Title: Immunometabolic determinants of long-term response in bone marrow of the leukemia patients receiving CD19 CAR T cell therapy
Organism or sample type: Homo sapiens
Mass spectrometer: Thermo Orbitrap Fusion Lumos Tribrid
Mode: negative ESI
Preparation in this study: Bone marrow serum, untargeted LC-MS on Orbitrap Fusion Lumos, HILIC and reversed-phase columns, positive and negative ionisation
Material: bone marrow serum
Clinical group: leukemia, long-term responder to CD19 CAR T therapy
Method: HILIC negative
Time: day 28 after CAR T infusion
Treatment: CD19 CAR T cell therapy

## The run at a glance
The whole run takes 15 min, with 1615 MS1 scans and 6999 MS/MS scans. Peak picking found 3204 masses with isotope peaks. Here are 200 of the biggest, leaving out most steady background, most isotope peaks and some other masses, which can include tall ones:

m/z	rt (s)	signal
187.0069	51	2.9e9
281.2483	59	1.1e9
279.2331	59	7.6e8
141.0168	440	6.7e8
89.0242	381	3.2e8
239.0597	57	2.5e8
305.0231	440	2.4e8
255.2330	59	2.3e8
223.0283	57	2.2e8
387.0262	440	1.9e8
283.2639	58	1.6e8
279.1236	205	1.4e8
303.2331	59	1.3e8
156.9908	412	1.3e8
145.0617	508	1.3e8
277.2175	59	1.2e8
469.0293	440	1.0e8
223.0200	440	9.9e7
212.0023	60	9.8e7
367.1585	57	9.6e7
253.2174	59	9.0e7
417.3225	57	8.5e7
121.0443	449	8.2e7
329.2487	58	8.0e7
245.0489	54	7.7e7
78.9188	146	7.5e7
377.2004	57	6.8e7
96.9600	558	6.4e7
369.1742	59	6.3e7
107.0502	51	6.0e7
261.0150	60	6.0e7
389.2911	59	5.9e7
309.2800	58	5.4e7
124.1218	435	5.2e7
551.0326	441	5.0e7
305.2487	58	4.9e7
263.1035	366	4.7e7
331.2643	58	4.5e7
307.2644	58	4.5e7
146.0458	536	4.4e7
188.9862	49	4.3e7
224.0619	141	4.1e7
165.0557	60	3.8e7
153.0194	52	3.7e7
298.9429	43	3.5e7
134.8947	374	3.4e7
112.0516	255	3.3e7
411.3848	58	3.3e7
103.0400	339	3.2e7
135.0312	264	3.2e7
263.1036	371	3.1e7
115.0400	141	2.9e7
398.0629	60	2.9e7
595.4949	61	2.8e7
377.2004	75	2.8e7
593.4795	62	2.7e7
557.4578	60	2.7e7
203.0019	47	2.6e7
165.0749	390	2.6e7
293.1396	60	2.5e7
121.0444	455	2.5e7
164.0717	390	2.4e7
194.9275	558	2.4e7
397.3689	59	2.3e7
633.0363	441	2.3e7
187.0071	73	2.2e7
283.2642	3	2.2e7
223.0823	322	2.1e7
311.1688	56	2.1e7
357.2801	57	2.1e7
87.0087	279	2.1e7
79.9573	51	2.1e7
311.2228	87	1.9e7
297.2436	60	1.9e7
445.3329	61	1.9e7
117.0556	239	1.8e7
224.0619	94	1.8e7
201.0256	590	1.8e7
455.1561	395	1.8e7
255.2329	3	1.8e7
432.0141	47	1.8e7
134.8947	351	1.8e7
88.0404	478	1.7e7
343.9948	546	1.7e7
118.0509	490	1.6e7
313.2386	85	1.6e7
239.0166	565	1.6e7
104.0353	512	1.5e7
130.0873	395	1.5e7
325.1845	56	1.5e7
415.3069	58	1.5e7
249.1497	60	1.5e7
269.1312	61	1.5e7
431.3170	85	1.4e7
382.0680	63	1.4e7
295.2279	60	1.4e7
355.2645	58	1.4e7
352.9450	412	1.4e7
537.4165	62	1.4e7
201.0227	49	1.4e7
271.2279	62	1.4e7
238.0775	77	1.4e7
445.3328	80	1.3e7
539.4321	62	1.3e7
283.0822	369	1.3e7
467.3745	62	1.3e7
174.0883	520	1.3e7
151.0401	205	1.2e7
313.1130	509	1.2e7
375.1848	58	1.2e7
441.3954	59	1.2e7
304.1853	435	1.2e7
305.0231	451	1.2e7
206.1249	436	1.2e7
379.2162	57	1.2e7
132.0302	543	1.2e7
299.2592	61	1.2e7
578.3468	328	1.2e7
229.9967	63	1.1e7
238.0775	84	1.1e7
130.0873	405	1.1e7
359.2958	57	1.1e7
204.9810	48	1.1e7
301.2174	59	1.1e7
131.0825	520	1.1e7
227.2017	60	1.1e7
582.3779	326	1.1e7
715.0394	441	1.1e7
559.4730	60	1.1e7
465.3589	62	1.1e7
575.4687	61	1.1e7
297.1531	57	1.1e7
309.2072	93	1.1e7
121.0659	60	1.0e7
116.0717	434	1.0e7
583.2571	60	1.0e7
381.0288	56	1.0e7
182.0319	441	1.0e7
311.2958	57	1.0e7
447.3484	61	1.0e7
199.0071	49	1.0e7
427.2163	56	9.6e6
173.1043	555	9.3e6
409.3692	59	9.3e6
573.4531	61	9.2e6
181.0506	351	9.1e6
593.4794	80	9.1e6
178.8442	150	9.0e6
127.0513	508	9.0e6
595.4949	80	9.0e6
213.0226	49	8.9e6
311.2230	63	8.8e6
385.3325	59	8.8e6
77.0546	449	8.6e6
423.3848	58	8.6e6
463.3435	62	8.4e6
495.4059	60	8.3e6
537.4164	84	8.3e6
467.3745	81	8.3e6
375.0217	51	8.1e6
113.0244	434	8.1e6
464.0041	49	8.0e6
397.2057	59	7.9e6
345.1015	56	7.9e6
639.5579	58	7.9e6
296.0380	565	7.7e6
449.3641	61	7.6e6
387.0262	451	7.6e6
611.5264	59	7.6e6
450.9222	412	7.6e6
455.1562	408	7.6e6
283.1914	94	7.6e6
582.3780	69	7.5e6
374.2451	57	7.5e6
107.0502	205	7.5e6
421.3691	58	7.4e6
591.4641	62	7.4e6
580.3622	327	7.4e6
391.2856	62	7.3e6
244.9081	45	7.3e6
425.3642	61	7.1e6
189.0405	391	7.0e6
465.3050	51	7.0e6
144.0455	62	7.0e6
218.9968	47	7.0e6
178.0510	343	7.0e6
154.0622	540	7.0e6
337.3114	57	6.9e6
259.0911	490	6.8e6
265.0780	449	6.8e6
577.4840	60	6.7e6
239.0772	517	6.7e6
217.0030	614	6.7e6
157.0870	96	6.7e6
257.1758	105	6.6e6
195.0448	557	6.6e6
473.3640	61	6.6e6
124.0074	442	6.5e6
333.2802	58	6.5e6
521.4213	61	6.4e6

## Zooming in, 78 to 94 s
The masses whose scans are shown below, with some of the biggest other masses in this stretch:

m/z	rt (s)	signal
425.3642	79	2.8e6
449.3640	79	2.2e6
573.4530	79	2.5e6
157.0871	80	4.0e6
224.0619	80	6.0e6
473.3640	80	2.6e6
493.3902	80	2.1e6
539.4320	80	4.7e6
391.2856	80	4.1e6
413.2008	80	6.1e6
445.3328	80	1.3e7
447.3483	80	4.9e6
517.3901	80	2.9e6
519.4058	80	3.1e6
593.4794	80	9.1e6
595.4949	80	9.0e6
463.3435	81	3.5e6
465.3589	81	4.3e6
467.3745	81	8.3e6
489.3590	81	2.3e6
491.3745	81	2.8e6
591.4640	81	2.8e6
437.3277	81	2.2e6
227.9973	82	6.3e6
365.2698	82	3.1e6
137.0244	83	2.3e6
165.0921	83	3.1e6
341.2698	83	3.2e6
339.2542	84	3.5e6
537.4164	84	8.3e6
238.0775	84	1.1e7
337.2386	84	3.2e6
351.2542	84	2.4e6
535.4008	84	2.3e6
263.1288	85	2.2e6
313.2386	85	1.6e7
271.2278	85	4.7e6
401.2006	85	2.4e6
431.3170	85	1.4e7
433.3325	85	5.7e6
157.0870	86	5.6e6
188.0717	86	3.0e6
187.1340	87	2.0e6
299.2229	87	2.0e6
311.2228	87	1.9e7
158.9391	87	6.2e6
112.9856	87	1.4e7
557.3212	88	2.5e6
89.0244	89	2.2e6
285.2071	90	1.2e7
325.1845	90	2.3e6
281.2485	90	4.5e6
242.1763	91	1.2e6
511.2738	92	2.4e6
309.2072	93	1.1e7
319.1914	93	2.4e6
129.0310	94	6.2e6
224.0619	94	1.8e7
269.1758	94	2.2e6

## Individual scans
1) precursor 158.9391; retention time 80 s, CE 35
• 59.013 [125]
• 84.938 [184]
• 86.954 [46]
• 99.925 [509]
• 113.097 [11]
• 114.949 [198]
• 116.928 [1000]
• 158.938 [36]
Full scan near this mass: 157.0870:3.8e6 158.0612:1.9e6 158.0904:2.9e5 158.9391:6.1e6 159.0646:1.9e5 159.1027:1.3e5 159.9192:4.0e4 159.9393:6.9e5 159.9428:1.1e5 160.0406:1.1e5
Likely inorganic or metal-containing ion.

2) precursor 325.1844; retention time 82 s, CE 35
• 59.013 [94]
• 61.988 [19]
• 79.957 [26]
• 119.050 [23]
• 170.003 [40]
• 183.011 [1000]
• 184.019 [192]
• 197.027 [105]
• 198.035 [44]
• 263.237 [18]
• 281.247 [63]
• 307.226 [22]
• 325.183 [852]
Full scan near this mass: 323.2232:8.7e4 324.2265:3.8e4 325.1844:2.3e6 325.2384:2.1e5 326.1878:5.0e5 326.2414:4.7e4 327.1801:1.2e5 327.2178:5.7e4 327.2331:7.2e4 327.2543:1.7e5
Fragments: 197.027 C9H9O3S-, 183.011 C8H7O3S-, 59.013 C2H3O2-. [M-H]- of C18H30O3S; a weak lead is 4-dodecan-6-ylbenzenesulfonic acid, CCCCCCC(CCCCC)c1ccc(S(=O)(=O)O)cc1 or something close to it.

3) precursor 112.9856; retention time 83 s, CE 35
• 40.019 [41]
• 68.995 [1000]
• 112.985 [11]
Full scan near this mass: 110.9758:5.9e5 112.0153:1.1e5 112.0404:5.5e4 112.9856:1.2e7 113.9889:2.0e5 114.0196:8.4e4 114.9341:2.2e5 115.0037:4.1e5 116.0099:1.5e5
[M-H]- of C2HF3O2; a weak lead is Trifluoroacetic acid, O=C(O)C(F)(F)F or something close to it. Likely class: Carboxylic acids and derivatives.
Structure candidates for C2HF3O2 [M-H]-, most likely first: Trifluoroacetic acid, O=C(O)C(F)(F)F: 0.49; none of these: 0.51

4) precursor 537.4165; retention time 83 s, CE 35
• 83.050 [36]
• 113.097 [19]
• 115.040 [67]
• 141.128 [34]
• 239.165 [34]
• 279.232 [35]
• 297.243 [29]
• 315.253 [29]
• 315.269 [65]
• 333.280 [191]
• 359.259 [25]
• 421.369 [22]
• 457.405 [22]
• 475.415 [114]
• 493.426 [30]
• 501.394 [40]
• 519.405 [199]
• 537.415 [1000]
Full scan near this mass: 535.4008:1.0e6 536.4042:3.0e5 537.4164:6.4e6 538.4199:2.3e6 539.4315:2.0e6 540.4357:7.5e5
Likely formula C32H58O6 ([M-H]-, ion C32H57O6-).

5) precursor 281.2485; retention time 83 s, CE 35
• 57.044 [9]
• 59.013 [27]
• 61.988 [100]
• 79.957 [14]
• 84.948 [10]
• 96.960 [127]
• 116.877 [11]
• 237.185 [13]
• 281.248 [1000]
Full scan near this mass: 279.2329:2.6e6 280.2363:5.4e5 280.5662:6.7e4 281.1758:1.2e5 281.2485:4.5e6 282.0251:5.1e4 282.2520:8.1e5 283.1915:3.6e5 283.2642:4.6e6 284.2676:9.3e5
Fragment formulas: 237.185 C15H25O2-, 59.013 C2H3O2-. Best ion formula, uncertain: C18H33O2-.

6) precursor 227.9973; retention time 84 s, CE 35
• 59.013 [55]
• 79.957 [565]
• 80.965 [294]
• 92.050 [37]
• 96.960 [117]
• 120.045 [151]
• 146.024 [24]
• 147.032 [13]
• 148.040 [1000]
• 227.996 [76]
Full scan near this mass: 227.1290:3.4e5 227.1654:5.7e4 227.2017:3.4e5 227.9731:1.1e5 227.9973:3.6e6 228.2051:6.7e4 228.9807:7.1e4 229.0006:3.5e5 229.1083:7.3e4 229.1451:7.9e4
Assigned product ions: 148.040 C8H6NO2-, 120.045 C7H6NO-, 96.960 HO4S-, 80.965 HO3S-. Likely formula C8H7NO5S ([M-H]-, ion C8H6NO5S-).
Structure candidates for C8H7NO5S [M-H]-, most likely first: (2-oxo-1,3-dihydroindol-5-yl) hydrogen sulfate, O=C1Cc2cc(OS(=O)(=O)O)ccc2N1: 0.24; (5-hydroxy-1H-indol-6-yl) hydrogen sulfate, O=S(=O)(O)Oc1cc2[nH]ccc2cc1O: 0.06; 5,6-dihydroxyindole-1-sulfonic acid, O=S(=O)(O)n1ccc2cc(O)c(O)cc21: 0.05; none of these: 0.65

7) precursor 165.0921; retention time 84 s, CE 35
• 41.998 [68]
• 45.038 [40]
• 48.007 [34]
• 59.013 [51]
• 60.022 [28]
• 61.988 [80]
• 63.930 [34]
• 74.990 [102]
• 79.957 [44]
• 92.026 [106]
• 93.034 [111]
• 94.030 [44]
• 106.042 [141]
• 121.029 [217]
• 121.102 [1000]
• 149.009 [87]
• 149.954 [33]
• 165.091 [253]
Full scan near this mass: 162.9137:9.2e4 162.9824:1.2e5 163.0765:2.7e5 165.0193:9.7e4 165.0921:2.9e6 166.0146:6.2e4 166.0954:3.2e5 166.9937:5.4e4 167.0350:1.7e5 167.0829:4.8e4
Peaks explained: 121.102 C9H13-, 121.029 C7H5O2-. Likely formula C10H14O2 ([M-H]-, ion C10H13O2-).

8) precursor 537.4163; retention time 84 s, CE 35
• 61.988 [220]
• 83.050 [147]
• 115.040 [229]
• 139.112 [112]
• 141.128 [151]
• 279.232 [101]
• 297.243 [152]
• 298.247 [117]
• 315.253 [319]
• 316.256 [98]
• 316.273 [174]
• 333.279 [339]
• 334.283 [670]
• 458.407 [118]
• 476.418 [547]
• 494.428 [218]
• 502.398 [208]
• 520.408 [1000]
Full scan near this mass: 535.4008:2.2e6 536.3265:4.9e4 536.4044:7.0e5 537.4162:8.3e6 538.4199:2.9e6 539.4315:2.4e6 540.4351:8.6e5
The ion is C32H57O6-. A better scan would help confirm this. Much of the strong signal is not assigned to this ion.

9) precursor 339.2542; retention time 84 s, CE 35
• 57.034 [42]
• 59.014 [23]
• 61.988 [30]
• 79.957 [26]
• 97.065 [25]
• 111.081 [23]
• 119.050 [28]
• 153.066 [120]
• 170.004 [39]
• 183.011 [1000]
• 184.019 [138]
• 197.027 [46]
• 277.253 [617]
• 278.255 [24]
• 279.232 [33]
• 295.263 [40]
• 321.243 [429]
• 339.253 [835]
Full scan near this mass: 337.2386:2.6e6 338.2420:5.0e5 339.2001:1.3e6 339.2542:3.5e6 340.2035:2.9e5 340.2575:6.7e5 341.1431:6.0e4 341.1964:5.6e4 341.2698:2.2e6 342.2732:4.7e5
Likely formula C20H36O4 ([M-H]-, ion C20H35O4-).

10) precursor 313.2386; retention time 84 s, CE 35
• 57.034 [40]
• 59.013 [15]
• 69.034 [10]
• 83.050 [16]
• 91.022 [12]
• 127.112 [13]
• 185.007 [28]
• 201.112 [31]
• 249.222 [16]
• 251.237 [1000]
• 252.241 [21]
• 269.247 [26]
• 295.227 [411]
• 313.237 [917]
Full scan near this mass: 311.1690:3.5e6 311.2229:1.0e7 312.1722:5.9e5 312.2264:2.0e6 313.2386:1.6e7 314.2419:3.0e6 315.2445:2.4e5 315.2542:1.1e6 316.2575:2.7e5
The ion is C18H33O4-.

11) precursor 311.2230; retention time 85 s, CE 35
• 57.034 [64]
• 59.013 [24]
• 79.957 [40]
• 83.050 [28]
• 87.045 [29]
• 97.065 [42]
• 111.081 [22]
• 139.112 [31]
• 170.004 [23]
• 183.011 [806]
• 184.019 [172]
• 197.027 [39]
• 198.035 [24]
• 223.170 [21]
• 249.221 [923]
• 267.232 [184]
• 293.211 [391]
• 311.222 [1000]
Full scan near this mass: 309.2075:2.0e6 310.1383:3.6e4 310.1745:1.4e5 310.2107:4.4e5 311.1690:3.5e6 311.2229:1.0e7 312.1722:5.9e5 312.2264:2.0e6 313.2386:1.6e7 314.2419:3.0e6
Fragments: 293.211 C18H29O3-, 267.232 C17H31O2-, 249.221 C17H29O-, 57.034 C3H5O-. Likely formula C18H32O4 ([M-H]-, ion C18H31O4-).

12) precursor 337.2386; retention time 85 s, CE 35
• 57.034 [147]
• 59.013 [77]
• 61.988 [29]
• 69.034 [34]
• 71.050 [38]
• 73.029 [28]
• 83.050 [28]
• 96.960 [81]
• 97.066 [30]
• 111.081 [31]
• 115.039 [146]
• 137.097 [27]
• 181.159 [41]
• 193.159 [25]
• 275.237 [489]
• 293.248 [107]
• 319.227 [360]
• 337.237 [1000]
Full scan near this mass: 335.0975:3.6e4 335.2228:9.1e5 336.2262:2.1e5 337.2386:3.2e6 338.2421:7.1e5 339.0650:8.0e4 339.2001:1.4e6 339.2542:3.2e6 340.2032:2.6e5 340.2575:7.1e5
Likely formula C20H34O4 ([M-H]-, ion C20H33O4-).

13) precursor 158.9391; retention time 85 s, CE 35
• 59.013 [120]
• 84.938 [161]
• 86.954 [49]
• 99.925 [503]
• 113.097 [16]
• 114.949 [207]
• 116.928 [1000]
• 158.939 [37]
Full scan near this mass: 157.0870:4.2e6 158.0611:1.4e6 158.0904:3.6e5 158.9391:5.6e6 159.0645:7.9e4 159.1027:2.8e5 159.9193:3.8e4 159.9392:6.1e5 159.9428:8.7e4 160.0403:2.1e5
Likely inorganic or metal-containing ion.

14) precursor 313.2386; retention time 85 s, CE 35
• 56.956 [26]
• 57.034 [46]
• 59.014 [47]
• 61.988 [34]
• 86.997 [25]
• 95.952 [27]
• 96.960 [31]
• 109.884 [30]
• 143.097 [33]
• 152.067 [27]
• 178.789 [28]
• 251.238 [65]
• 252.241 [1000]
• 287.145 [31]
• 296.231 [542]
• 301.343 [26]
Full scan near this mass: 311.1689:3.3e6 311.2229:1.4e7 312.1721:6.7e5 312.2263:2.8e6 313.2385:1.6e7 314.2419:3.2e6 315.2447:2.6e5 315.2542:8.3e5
Best ion formula, uncertain: C18H33O4-. Much of the strong signal is not assigned to this ion.

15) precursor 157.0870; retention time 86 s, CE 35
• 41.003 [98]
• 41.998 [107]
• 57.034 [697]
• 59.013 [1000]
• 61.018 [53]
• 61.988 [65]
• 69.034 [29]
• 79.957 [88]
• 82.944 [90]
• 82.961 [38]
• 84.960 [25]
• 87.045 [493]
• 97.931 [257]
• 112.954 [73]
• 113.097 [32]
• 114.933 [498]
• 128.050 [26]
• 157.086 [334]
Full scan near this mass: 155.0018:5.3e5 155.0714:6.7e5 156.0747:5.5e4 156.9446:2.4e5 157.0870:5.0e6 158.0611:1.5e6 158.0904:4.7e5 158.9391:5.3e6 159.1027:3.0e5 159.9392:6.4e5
Fragments: 87.045 C4H7O2-, 59.013 C2H3O2-, 57.034 C3H5O-, 41.003 C2HO-. Likely formula C8H14O3 ([M-H]-, ion C8H13O3-).
Structure candidates for C8H14O3 [M-H]-, most likely first: 4-hydroxy-5-(2-methylpropyl)oxolan-2-one, CC(C)CC1OC(=O)CC1O: 0.06; (1-hydroxycyclohexyl)acetic acid, O=C(O)CC1(O)CCCCC1: 0.04; none of these: 0.90

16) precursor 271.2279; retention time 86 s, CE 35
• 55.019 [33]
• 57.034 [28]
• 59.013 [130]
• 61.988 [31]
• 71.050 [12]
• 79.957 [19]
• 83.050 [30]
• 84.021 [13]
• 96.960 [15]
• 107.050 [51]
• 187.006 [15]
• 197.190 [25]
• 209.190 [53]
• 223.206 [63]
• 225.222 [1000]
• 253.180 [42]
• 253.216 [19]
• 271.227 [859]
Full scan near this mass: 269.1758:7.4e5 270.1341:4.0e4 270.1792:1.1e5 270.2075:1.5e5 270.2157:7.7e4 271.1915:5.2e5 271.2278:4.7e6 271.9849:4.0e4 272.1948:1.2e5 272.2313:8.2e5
The ion is C16H31O3-.

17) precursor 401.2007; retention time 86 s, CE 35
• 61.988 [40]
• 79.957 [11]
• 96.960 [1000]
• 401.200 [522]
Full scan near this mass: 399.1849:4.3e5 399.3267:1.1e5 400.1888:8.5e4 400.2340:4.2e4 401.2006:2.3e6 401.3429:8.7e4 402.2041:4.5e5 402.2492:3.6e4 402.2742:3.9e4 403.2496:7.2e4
Best ion formula, uncertain: C20H33O6S-.
Structure candidates for C20H34O6S [M-H]-, most likely first: CC12CCC(O)CC1CCC1C2CCC2(C)C1CC(OS(=O)(=O)O)C2(C)O: 0.10; none of these: 0.90

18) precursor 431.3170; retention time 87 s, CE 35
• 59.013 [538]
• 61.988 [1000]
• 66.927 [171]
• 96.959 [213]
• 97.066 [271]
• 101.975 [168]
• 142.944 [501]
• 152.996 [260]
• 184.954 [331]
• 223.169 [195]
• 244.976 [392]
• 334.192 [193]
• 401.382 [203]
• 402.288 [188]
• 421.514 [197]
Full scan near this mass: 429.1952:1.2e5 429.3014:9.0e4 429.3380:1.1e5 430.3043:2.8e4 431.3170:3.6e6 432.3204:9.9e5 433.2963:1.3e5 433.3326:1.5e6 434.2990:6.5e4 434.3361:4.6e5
Best ion formula, uncertain: C27H43O4-. A better scan would help confirm this. Much of the strong signal is not assigned to this ion.

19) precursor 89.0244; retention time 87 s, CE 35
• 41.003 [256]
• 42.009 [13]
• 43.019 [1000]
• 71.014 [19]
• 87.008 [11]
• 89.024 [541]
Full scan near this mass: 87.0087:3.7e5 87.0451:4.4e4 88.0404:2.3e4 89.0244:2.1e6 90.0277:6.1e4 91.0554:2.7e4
Fragments: 43.019 C2H3O-, 41.003 C2HO-. The ion is C3H5O3-.

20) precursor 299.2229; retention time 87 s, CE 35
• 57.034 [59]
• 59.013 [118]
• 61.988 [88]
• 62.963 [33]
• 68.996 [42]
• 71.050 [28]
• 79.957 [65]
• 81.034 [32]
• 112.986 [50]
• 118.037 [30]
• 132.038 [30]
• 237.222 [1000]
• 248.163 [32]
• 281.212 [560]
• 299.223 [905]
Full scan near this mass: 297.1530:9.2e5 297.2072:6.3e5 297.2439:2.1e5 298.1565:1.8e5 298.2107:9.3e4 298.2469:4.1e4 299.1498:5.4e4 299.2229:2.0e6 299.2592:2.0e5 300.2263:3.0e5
The ion is C17H31O4-.

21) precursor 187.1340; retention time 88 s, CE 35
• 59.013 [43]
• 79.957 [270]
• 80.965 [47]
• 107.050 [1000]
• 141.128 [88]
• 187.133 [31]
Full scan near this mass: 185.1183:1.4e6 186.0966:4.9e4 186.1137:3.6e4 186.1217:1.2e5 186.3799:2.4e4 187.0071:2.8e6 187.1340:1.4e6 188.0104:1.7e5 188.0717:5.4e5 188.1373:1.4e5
The ion is C10H19O3-.

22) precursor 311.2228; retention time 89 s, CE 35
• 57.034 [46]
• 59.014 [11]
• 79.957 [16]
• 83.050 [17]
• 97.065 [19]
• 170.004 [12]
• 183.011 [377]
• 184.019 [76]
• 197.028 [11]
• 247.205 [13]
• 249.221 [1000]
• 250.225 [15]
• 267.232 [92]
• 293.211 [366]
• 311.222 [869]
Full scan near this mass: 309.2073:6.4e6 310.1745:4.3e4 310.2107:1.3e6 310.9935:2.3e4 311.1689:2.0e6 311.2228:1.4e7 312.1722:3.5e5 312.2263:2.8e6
Assigned product ions: 293.211 C18H29O3-, 267.232 C17H31O2-, 249.221 C17H29O-. A weak lead: FA 18:2;O2, C18H32O4, [M-H]-.

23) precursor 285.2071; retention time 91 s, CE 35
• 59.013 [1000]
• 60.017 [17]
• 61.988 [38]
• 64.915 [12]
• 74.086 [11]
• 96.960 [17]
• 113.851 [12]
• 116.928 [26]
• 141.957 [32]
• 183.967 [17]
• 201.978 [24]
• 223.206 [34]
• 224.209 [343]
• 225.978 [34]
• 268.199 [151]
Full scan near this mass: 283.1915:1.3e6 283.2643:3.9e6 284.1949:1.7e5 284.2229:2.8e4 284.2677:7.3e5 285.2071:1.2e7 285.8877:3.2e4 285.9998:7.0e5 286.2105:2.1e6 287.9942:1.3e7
The ion is C16H29O4-.

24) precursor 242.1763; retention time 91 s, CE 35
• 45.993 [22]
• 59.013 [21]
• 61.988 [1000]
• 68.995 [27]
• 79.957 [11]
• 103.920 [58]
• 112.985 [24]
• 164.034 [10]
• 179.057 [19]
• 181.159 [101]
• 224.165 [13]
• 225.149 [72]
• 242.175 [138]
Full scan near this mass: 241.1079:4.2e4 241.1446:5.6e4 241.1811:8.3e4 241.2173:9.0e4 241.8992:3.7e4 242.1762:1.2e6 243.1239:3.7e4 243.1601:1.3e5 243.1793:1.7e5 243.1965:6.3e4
The ion is C13H24NO3-.

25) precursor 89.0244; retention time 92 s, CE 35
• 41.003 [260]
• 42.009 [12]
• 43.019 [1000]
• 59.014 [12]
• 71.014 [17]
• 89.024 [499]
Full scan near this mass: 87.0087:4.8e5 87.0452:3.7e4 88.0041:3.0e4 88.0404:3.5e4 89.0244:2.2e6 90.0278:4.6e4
Assigned ions: 43.019 C2H3O-, 41.003 C2HO-. The ion is C3H5O3-.

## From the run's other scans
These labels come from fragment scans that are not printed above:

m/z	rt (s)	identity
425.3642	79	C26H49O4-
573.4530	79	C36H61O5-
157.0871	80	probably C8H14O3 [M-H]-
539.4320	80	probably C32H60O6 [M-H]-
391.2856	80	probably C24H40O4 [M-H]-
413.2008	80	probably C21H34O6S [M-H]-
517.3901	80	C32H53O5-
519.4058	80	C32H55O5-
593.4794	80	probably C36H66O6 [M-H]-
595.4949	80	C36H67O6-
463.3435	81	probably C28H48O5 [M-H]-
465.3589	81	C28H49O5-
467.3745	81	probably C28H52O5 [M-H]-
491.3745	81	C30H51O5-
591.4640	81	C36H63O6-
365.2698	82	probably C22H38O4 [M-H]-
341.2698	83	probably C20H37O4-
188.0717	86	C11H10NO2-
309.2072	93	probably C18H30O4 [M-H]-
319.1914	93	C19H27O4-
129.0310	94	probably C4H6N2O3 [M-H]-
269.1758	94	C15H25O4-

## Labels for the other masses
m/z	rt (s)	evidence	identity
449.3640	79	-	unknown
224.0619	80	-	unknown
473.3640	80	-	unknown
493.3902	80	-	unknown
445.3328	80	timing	probably [M-H-H2O]- of the molecule that gives 463.3435 (C28H48O5)
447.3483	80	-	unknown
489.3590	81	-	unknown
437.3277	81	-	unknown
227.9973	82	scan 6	probably C8H7NO5S [M-H]-
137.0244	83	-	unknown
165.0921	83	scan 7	probably C10H14O2 [M-H]-
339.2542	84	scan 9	probably C20H36O4 [M-H]-
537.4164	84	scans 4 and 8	probably C32H58O6 [M-H]-
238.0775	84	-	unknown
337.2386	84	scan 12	probably C20H34O4 [M-H]-
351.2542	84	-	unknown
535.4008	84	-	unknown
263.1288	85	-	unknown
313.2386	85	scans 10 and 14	C18H33O4-
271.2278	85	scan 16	C16H31O3-
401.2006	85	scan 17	tentatively C20H33O6S-
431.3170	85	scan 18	tentatively C27H43O4- (the spectrum may be mixed)
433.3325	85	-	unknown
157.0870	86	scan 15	probably C8H14O3 [M-H]-
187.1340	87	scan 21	C10H19O3-
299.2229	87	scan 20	C17H31O4-
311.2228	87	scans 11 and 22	tentatively FA 18:2;O2, C18H32O4 [M-H]-
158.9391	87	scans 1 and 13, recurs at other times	probably an inorganic or metal-containing ion (perhaps background, or a peak's tail)
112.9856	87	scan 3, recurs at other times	tentatively Trifluoroacetic acid or an isomer, C2HF3O2 [M-H]-, usually a lab contaminant (perhaps background, or a peak's tail)
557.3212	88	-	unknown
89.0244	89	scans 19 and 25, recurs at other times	C3H5O3- (perhaps background, or a peak's tail)
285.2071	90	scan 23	C16H29O4-
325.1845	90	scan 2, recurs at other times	tentatively 4-dodecan-6-ylbenzenesulfonic acid or an isomer, C18H30O3S [M-H]-, usually a lab contaminant (perhaps background, or a peak's tail)
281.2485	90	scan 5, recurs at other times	tentatively C18H33O2- (perhaps background, or a peak's tail)
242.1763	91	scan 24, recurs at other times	C13H24NO3- (perhaps background, or a peak's tail)
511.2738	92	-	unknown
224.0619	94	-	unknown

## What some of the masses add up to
- At 81 s, 2 masses probably come from one molecule, C28H48O5: 463.3435 [M-H]- and 445.3328 [M-H-H2O]-.